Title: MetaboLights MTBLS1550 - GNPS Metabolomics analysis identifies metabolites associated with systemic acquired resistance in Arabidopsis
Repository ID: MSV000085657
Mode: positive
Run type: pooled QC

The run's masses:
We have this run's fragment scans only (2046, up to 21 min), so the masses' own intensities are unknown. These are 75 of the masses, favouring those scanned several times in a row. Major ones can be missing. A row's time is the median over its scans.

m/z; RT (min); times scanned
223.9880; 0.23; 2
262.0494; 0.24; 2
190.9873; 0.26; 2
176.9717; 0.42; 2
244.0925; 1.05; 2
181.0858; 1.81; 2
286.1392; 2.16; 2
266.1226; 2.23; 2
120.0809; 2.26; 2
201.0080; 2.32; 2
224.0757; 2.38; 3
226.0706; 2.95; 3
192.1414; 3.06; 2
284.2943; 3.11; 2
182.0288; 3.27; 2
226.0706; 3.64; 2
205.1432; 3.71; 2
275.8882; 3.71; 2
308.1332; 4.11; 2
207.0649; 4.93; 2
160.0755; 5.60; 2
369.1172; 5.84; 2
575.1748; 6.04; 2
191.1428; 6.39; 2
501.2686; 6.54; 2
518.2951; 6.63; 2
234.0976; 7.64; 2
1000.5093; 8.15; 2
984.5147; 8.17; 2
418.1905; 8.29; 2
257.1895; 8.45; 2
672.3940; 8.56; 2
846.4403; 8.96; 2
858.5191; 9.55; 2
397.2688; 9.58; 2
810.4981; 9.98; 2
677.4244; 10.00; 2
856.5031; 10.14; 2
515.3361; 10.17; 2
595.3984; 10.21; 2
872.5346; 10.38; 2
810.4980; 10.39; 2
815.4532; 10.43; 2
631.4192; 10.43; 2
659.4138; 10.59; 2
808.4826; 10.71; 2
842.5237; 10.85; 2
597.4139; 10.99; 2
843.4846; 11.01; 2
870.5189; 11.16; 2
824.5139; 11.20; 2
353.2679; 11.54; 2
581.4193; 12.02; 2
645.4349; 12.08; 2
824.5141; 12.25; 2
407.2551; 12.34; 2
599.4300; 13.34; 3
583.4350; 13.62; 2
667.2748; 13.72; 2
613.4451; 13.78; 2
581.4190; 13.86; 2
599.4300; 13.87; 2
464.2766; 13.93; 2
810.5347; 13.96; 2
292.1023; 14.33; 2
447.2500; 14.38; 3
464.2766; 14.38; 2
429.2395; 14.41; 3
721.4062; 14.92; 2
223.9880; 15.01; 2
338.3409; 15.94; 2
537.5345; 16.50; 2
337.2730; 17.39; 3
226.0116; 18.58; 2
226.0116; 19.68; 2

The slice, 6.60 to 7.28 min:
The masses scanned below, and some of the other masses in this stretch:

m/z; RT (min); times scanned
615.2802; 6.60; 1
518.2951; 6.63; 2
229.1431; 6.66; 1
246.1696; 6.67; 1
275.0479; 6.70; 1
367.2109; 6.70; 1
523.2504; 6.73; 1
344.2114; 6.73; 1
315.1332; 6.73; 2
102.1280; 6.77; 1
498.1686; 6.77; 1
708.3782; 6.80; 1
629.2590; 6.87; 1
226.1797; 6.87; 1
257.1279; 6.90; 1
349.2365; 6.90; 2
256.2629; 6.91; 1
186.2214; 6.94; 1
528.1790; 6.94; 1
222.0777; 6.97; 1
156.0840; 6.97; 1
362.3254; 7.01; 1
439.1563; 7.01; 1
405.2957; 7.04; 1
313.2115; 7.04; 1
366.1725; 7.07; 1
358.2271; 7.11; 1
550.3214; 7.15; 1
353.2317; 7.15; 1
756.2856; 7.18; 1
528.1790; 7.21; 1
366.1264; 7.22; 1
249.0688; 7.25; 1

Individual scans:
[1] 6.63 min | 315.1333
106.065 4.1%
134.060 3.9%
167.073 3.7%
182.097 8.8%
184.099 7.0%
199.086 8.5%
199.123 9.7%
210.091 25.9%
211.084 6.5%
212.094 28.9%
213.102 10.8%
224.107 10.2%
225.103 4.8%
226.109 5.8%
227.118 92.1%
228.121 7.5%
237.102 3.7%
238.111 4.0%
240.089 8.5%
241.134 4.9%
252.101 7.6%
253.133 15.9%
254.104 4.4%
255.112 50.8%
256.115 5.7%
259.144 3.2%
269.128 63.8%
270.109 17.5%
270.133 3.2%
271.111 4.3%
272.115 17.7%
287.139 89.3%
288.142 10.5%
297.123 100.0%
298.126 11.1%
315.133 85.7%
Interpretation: The ion is C17H19N2O4+.
Peak assignments: m/z 315.133 C17H19N2O4+ precursor | m/z 287.139 C16H19N2O3+ (loss of CO) | m/z 269.128 C16H17N2O2+ (loss of CH2O2) | m/z 255.112 C15H15N2O2+ (loss of C2H4O2) | m/z 241.134 C15H17N2O+ (loss of C2H2O3) | m/z 227.118 C14H15N2O+ (loss of C3H4O3) | m/z 226.109 C11H16NO4+ (loss of C6H3N) | m/z 225.103 C14H13N2O+ (loss of C3H6O3) | m/z 224.107 C15H14NO+ (loss of C2H5NO3) | m/z 213.102 C13H13N2O+ | m/z 212.094 C13H12N2O+• | m/z 210.091 C14H12NO+ | m/z 199.123 C13H15N2+ | m/z 199.086 C12H11N2O+ | m/z 182.097 C13H12N+ | m/z 106.065 C7H8N+

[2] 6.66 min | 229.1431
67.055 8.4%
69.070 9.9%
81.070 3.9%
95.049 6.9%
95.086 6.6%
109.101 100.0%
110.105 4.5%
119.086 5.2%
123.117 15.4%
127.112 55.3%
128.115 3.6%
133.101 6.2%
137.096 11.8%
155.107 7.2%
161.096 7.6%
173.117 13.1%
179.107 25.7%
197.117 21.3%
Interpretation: Ion C12H21O4+, likely [M+H]+ of C12H20O4; structure open.
Peak assignments: m/z 197.117 C11H17O3+ (loss of CH4O) | m/z 179.107 C11H15O2+ | m/z 173.117 C9H17O3+ (loss of C3H4O) | m/z 161.096 C11H13O+ | m/z 155.107 C9H15O2+ (loss of C3H6O2) | m/z 137.096 C9H13O+ (loss of C3H8O3) | m/z 133.101 C10H13+ | m/z 127.112 C8H15O+ | m/z 123.117 C9H15+ | m/z 119.086 C9H11+ | m/z 109.101 C8H13+ | m/z 95.086 C7H11+ | m/z 95.049 C6H7O+ | m/z 69.070 C5H9+ | m/z 67.055 C5H7+

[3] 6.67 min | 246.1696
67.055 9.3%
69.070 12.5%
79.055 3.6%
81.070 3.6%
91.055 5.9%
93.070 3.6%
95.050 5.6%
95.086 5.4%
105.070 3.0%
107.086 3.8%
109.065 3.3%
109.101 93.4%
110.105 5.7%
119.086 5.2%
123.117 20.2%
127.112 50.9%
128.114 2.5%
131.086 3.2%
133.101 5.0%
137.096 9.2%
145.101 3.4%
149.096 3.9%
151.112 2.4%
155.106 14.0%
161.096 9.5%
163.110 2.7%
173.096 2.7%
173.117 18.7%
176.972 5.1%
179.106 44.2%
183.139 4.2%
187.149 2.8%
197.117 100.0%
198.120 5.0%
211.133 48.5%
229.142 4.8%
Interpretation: Elutes with scan 2, and the two masses fit one molecule, C12H20O4, as [M+H]+ there and [M+NH4]+ here. So this ion is probably C12H24NO4+.
Peak assignments: m/z 211.133 C12H19O3+ (loss of H2O + NH3) | m/z 197.117 C11H17O3+ | m/z 183.139 C11H19O2+ (loss of CH5NO2) | m/z 179.106 C11H15O2+ | m/z 173.117 C9H17O3+ (loss of C3H7NO) | m/z 161.096 C11H13O+ | m/z 155.106 C9H15O2+ (loss of C3H9NO2) | m/z 137.096 C9H13O+ | m/z 133.101 C10H13+ | m/z 127.112 C8H15O+ | m/z 123.117 C9H15+ | m/z 119.086 C9H11+ | m/z 109.101 C8H13+ | m/z 95.086 C7H11+ | m/z 95.050 C6H7O+ | m/z 91.055 C7H7+ | m/z 69.070 C5H9+ | m/z 67.055 C5H7+

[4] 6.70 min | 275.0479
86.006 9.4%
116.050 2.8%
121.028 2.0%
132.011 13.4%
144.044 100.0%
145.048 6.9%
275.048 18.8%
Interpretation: Ion C13H11N2O3S+, likely [M+H]+ of C13H10N2O3S; structure open.
Peak assignments: m/z 275.048 C13H11N2O3S+ precursor | m/z 144.044 C9H6NO+ | m/z 132.011 C4H6NO2S+ | m/z 86.006 C3H4NS+
Candidates for C13H10N2O3S [M+H]+, with the chance of each: Indolokine A4, O=C(C1=NC(C(=O)O)CS1)c1c[nH]c2ccccc12: 49% | something else: 51%

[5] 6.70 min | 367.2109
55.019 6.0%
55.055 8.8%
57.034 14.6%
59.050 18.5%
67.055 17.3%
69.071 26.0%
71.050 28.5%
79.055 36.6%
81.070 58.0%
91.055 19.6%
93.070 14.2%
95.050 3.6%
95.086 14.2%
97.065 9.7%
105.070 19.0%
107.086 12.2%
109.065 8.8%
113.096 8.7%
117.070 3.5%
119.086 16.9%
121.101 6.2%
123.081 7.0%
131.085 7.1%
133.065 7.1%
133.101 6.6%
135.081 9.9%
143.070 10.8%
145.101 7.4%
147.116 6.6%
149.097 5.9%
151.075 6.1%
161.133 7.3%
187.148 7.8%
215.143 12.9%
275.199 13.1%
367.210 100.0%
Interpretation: The ion is C20H31O6+.
Peak assignments: m/z 367.210 C20H31O6+ precursor | m/z 215.143 C15H19O+ | m/z 187.148 C14H19+ | m/z 161.133 C12H17+ | m/z 151.075 C9H11O2+ | m/z 149.097 C10H13O+ | m/z 147.116 C11H15+ | m/z 145.101 C11H13+ | m/z 143.070 C7H11O3+ | m/z 135.081 C9H11O+ | m/z 133.101 C10H13+ | m/z 133.065 C9H9O+ | m/z 131.085 C10H11+ | m/z 123.081 C8H11O+ | m/z 121.101 C9H13+ | m/z 119.086 C9H11+ | m/z 117.070 C9H9+ | m/z 113.096 C7H13O+ | m/z 109.065 C7H9O+ | m/z 107.086 C8H11+ | m/z 105.070 C8H9+ | m/z 97.065 C6H9O+ | m/z 95.086 C7H11+ | m/z 95.050 C6H7O+ | m/z 93.070 C7H9+ | m/z 91.055 C7H7+ | m/z 81.070 C6H9+ | m/z 79.055 C6H7+ | m/z 71.050 C4H7O+ | m/z 69.071 C5H9+ | m/z 67.055 C5H7+ | m/z 59.050 C3H7O+ | m/z 57.034 C3H5O+ | m/z 55.055 C4H7+ | m/z 55.019 C3H3O+

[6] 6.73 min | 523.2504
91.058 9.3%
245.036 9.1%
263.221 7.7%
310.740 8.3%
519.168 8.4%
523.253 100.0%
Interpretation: The ion is C25H40NaO10+. This ion alone may not settle the call.

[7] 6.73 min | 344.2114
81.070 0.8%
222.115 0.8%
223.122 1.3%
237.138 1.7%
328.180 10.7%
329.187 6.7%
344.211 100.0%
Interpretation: The ion is C23H26N3+.

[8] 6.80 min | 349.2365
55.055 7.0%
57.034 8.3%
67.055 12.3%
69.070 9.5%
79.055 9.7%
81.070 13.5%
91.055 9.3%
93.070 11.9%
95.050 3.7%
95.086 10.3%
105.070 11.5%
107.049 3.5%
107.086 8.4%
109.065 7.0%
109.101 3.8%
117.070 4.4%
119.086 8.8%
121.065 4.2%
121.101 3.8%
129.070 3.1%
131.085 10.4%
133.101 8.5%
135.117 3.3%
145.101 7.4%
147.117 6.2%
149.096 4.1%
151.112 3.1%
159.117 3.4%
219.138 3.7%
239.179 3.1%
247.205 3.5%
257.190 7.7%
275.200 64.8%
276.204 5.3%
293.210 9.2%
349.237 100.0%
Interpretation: The ion is C21H33O4+.
Peak assignments: m/z 349.237 C21H33O4+ precursor | m/z 275.200 C18H27O2+ (loss of C3H6O2) | m/z 257.190 C18H25O+ (loss of C3H8O3) | m/z 219.138 C14H19O2+ | m/z 159.117 C12H15+ | m/z 151.112 C10H15O+ | m/z 149.096 C10H13O+ | m/z 147.117 C11H15+ | m/z 145.101 C11H13+ | m/z 135.117 C10H15+ | m/z 133.101 C10H13+ | m/z 131.085 C10H11+ | m/z 129.070 C10H9+ | m/z 121.101 C9H13+ | m/z 121.065 C8H9O+ | m/z 119.086 C9H11+ | m/z 117.070 C9H9+ | m/z 109.101 C8H13+ | m/z 109.065 C7H9O+ | m/z 107.086 C8H11+ | m/z 107.049 C7H7O+ | m/z 105.070 C8H9+ | m/z 95.086 C7H11+ | m/z 95.050 C6H7O+ | m/z 93.070 C7H9+ | m/z 91.055 C7H7+ | m/z 81.070 C6H9+ | m/z 79.055 C6H7+ | m/z 69.070 C5H9+ | m/z 67.055 C5H7+ | m/z 57.034 C3H5O+ | m/z 55.055 C4H7+
Candidates for C21H34O5 [M+H-H2O]+, with the chance of each: CCC=CCC1C(=O)C=CC1CCCCCCCC(=O)OCC(O)CO: 21% | something else: 79%

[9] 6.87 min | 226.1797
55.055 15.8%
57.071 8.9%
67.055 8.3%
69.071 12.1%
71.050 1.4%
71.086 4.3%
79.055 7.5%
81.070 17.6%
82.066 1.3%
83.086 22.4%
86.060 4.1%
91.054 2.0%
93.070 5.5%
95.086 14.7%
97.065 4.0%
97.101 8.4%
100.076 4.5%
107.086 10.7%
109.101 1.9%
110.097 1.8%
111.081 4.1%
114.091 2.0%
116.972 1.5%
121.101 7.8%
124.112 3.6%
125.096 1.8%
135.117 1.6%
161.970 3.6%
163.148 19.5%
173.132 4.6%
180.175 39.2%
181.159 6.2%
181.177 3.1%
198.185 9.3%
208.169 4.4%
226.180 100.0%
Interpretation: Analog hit: FA 13:1;O2 | [M+H-H2O]+ | delta -0.9840 | +HN -O. Ion formula C13H24NO2+. Probably O replaced by NH (such as acid to amide); the site is not known. The formula is firmer than the structure.
Peak assignments: m/z 226.180 C13H24NO2+ precursor | m/z 181.159 C12H21O+ (loss of CH3NO) | m/z 180.175 C12H22N+ (loss of CH2O2) | m/z 163.148 C12H19+ (loss of CH5NO2) | m/z 135.117 C10H15+ (loss of C3H9NO2) | m/z 125.096 C8H13O+ | m/z 124.112 C8H14N+ | m/z 121.101 C9H13+ | m/z 114.091 C6H12NO+ | m/z 111.081 C7H11O+ | m/z 110.097 C7H12N+ | m/z 109.101 C8H13+ | m/z 107.086 C8H11+ | m/z 100.076 C5H10NO+ | m/z 97.101 C7H13+ | m/z 97.065 C6H9O+ | m/z 95.086 C7H11+ | m/z 93.070 C7H9+ | m/z 83.086 C6H11+ | m/z 82.066 C5H8N+ | m/z 81.070 C6H9+ | m/z 79.055 C6H7+ | m/z 71.086 C5H11+ | m/z 71.050 C4H7O+ | m/z 69.071 C5H9+ | m/z 67.055 C5H7+ | m/z 57.071 C4H9+ | m/z 55.055 C4H7+

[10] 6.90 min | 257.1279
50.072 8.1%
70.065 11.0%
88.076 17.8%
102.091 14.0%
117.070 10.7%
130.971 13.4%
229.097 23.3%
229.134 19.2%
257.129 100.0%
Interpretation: The ion is C15H17N2O2+.
Peak assignments: m/z 257.129 C15H17N2O2+ precursor | m/z 229.134 C14H17N2O+ (loss of CO) | m/z 229.097 C13H13N2O2+ (loss of C2H4) | m/z 117.070 C9H9+ | m/z 102.091 C5H12NO+ | m/z 88.076 C4H10NO+ | m/z 70.065 C4H8N+

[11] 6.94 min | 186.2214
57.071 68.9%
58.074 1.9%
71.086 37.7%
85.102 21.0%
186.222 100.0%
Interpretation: The ion is C12H28N+.
Peak assignments: m/z 186.222 C12H28N+ precursor | m/z 85.102 C6H13+ | m/z 71.086 C5H11+ | m/z 57.071 C4H9+

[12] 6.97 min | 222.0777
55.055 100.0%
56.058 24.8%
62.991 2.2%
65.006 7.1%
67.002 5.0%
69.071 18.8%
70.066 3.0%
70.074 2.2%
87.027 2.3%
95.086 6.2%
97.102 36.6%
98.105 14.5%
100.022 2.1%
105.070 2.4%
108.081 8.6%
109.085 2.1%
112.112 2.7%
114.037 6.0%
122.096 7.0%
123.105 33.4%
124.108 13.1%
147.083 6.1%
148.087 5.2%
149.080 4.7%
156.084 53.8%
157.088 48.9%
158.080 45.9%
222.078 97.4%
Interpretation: By mass alone: 108.081 C7H10N+, 95.086 C7H11+.

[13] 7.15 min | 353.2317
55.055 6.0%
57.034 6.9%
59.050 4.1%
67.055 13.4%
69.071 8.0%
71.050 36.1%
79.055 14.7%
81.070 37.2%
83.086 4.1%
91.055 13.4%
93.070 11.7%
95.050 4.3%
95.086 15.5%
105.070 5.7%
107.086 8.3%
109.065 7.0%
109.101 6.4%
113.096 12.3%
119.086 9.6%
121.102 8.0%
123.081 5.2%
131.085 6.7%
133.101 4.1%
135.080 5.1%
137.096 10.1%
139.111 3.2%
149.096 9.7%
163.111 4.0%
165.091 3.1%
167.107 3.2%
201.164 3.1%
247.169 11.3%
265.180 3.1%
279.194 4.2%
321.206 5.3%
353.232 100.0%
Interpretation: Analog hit: FA 20:3;O2 | [M+H]+ | delta +13.9793 | +O -H2. That gives C20H32O5 ([M+H]+). The link is tentative.
Peak assignments: m/z 353.232 C20H33O5+ precursor | m/z 163.111 C11H15O+ | m/z 149.096 C10H13O+ | m/z 137.096 C9H13O+ | m/z 135.080 C9H11O+ | m/z 133.101 C10H13+ | m/z 131.085 C10H11+ | m/z 123.081 C8H11O+ | m/z 121.102 C9H13+ | m/z 119.086 C9H11+ | m/z 109.101 C8H13+ | m/z 109.065 C7H9O+ | m/z 107.086 C8H11+ | m/z 105.070 C8H9+ | m/z 95.086 C7H11+ | m/z 95.050 C6H7O+ | m/z 93.070 C7H9+ | m/z 91.055 C7H7+ | m/z 83.086 C6H11+ | m/z 81.070 C6H9+ | m/z 79.055 C6H7+ | m/z 71.050 C4H7O+ | m/z 69.071 C5H9+ | m/z 67.055 C5H7+ | m/z 57.034 C3H5O+ | m/z 55.055 C4H7+

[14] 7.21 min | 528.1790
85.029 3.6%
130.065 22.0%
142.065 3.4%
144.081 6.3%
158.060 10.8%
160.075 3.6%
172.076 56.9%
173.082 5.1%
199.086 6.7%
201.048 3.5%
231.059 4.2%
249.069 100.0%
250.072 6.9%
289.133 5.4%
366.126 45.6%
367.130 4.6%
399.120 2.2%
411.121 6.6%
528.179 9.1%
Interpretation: Ion C26H30N3O7S+, likely [M+H]+ of C26H29N3O7S; structure open.
Peak assignments: m/z 528.179 C26H30N3O7S+ precursor | m/z 366.126 C25H18O3+• | m/z 289.133 C19H17N2O+ | m/z 249.069 C12H13N2O2S+ | m/z 231.059 C12H11N2OS+ | m/z 199.086 C12H11N2O+ | m/z 172.076 C11H10NO+ | m/z 158.060 C10H8NO+ | m/z 144.081 C10H10N+ | m/z 130.065 C9H8N+

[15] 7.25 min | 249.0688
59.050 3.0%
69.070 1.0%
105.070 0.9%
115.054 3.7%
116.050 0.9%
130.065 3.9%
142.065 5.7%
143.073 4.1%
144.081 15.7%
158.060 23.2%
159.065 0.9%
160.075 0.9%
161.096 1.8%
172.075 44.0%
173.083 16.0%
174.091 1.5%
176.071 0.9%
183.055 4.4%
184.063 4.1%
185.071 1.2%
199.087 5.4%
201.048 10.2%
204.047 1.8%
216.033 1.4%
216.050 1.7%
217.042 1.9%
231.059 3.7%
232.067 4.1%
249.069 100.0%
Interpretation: Ion C12H13N2O2S+, likely [M+H]+ of C12H12N2O2S; structure open.
Peak assignments: m/z 249.069 C12H13N2O2S+ precursor | m/z 231.059 C12H11N2OS+ (loss of H2O) | m/z 204.047 C11H10NOS+ (loss of CH3NO) | m/z 201.048 C11H9N2S+ (loss of CH4O2) | m/z 199.087 C12H11N2O+ (loss of H2OS) | m/z 183.055 C11H7N2O+ | m/z 173.083 C11H11NO+• | m/z 172.075 C11H10NO+ (loss of CH3NOS) | m/z 161.096 C11H13O+ (loss of CN2OS) | m/z 158.060 C10H8NO+ (loss of C2H5NOS) | m/z 144.081 C10H10N+ | m/z 142.065 C10H8N+ | m/z 130.065 C9H8N+ | m/z 115.054 C9H7+ | m/z 59.050 C3H7O+

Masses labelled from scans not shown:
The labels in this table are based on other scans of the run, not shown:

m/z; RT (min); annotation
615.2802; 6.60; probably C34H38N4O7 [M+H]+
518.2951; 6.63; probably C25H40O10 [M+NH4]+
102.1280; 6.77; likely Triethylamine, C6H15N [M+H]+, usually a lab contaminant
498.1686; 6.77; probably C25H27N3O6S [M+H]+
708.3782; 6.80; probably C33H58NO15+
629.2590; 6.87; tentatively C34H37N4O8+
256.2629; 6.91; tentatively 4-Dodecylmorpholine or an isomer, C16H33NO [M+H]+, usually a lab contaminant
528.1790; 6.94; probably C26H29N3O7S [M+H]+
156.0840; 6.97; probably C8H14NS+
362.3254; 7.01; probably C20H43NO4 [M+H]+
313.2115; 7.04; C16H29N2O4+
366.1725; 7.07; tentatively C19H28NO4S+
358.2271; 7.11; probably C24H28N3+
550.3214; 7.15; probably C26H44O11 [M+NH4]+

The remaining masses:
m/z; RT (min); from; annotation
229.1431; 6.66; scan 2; probably C12H20O4 [M+H]+
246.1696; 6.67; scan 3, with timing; probably [M+NH4]+ of the molecule that gives 229.1431 (C12H20O4)
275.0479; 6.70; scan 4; probably C13H10N2O3S [M+H]+
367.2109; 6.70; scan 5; C20H31O6+
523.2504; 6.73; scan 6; probably C25H40NaO10+
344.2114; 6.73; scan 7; probably C23H26N3+
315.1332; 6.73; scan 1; C17H19N2O4+
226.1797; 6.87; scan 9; C13H24NO2+
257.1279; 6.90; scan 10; C15H17N2O2+
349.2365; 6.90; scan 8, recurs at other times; C21H33O4+ (perhaps background, or a peak's tail)
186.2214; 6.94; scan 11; C12H28N+
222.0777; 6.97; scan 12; unassigned
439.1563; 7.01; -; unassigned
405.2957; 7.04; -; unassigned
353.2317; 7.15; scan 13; probably C20H32O5 [M+H]+
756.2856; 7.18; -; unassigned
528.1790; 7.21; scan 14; probably C26H29N3O7S [M+H]+
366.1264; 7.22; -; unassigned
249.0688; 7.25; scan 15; probably C12H12N2O2S [M+H]+

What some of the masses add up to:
- At 6.66 min, 2 masses probably come from one molecule, C12H20O4: 229.1431 [M+H]+ and 246.1696 [M+NH4]+.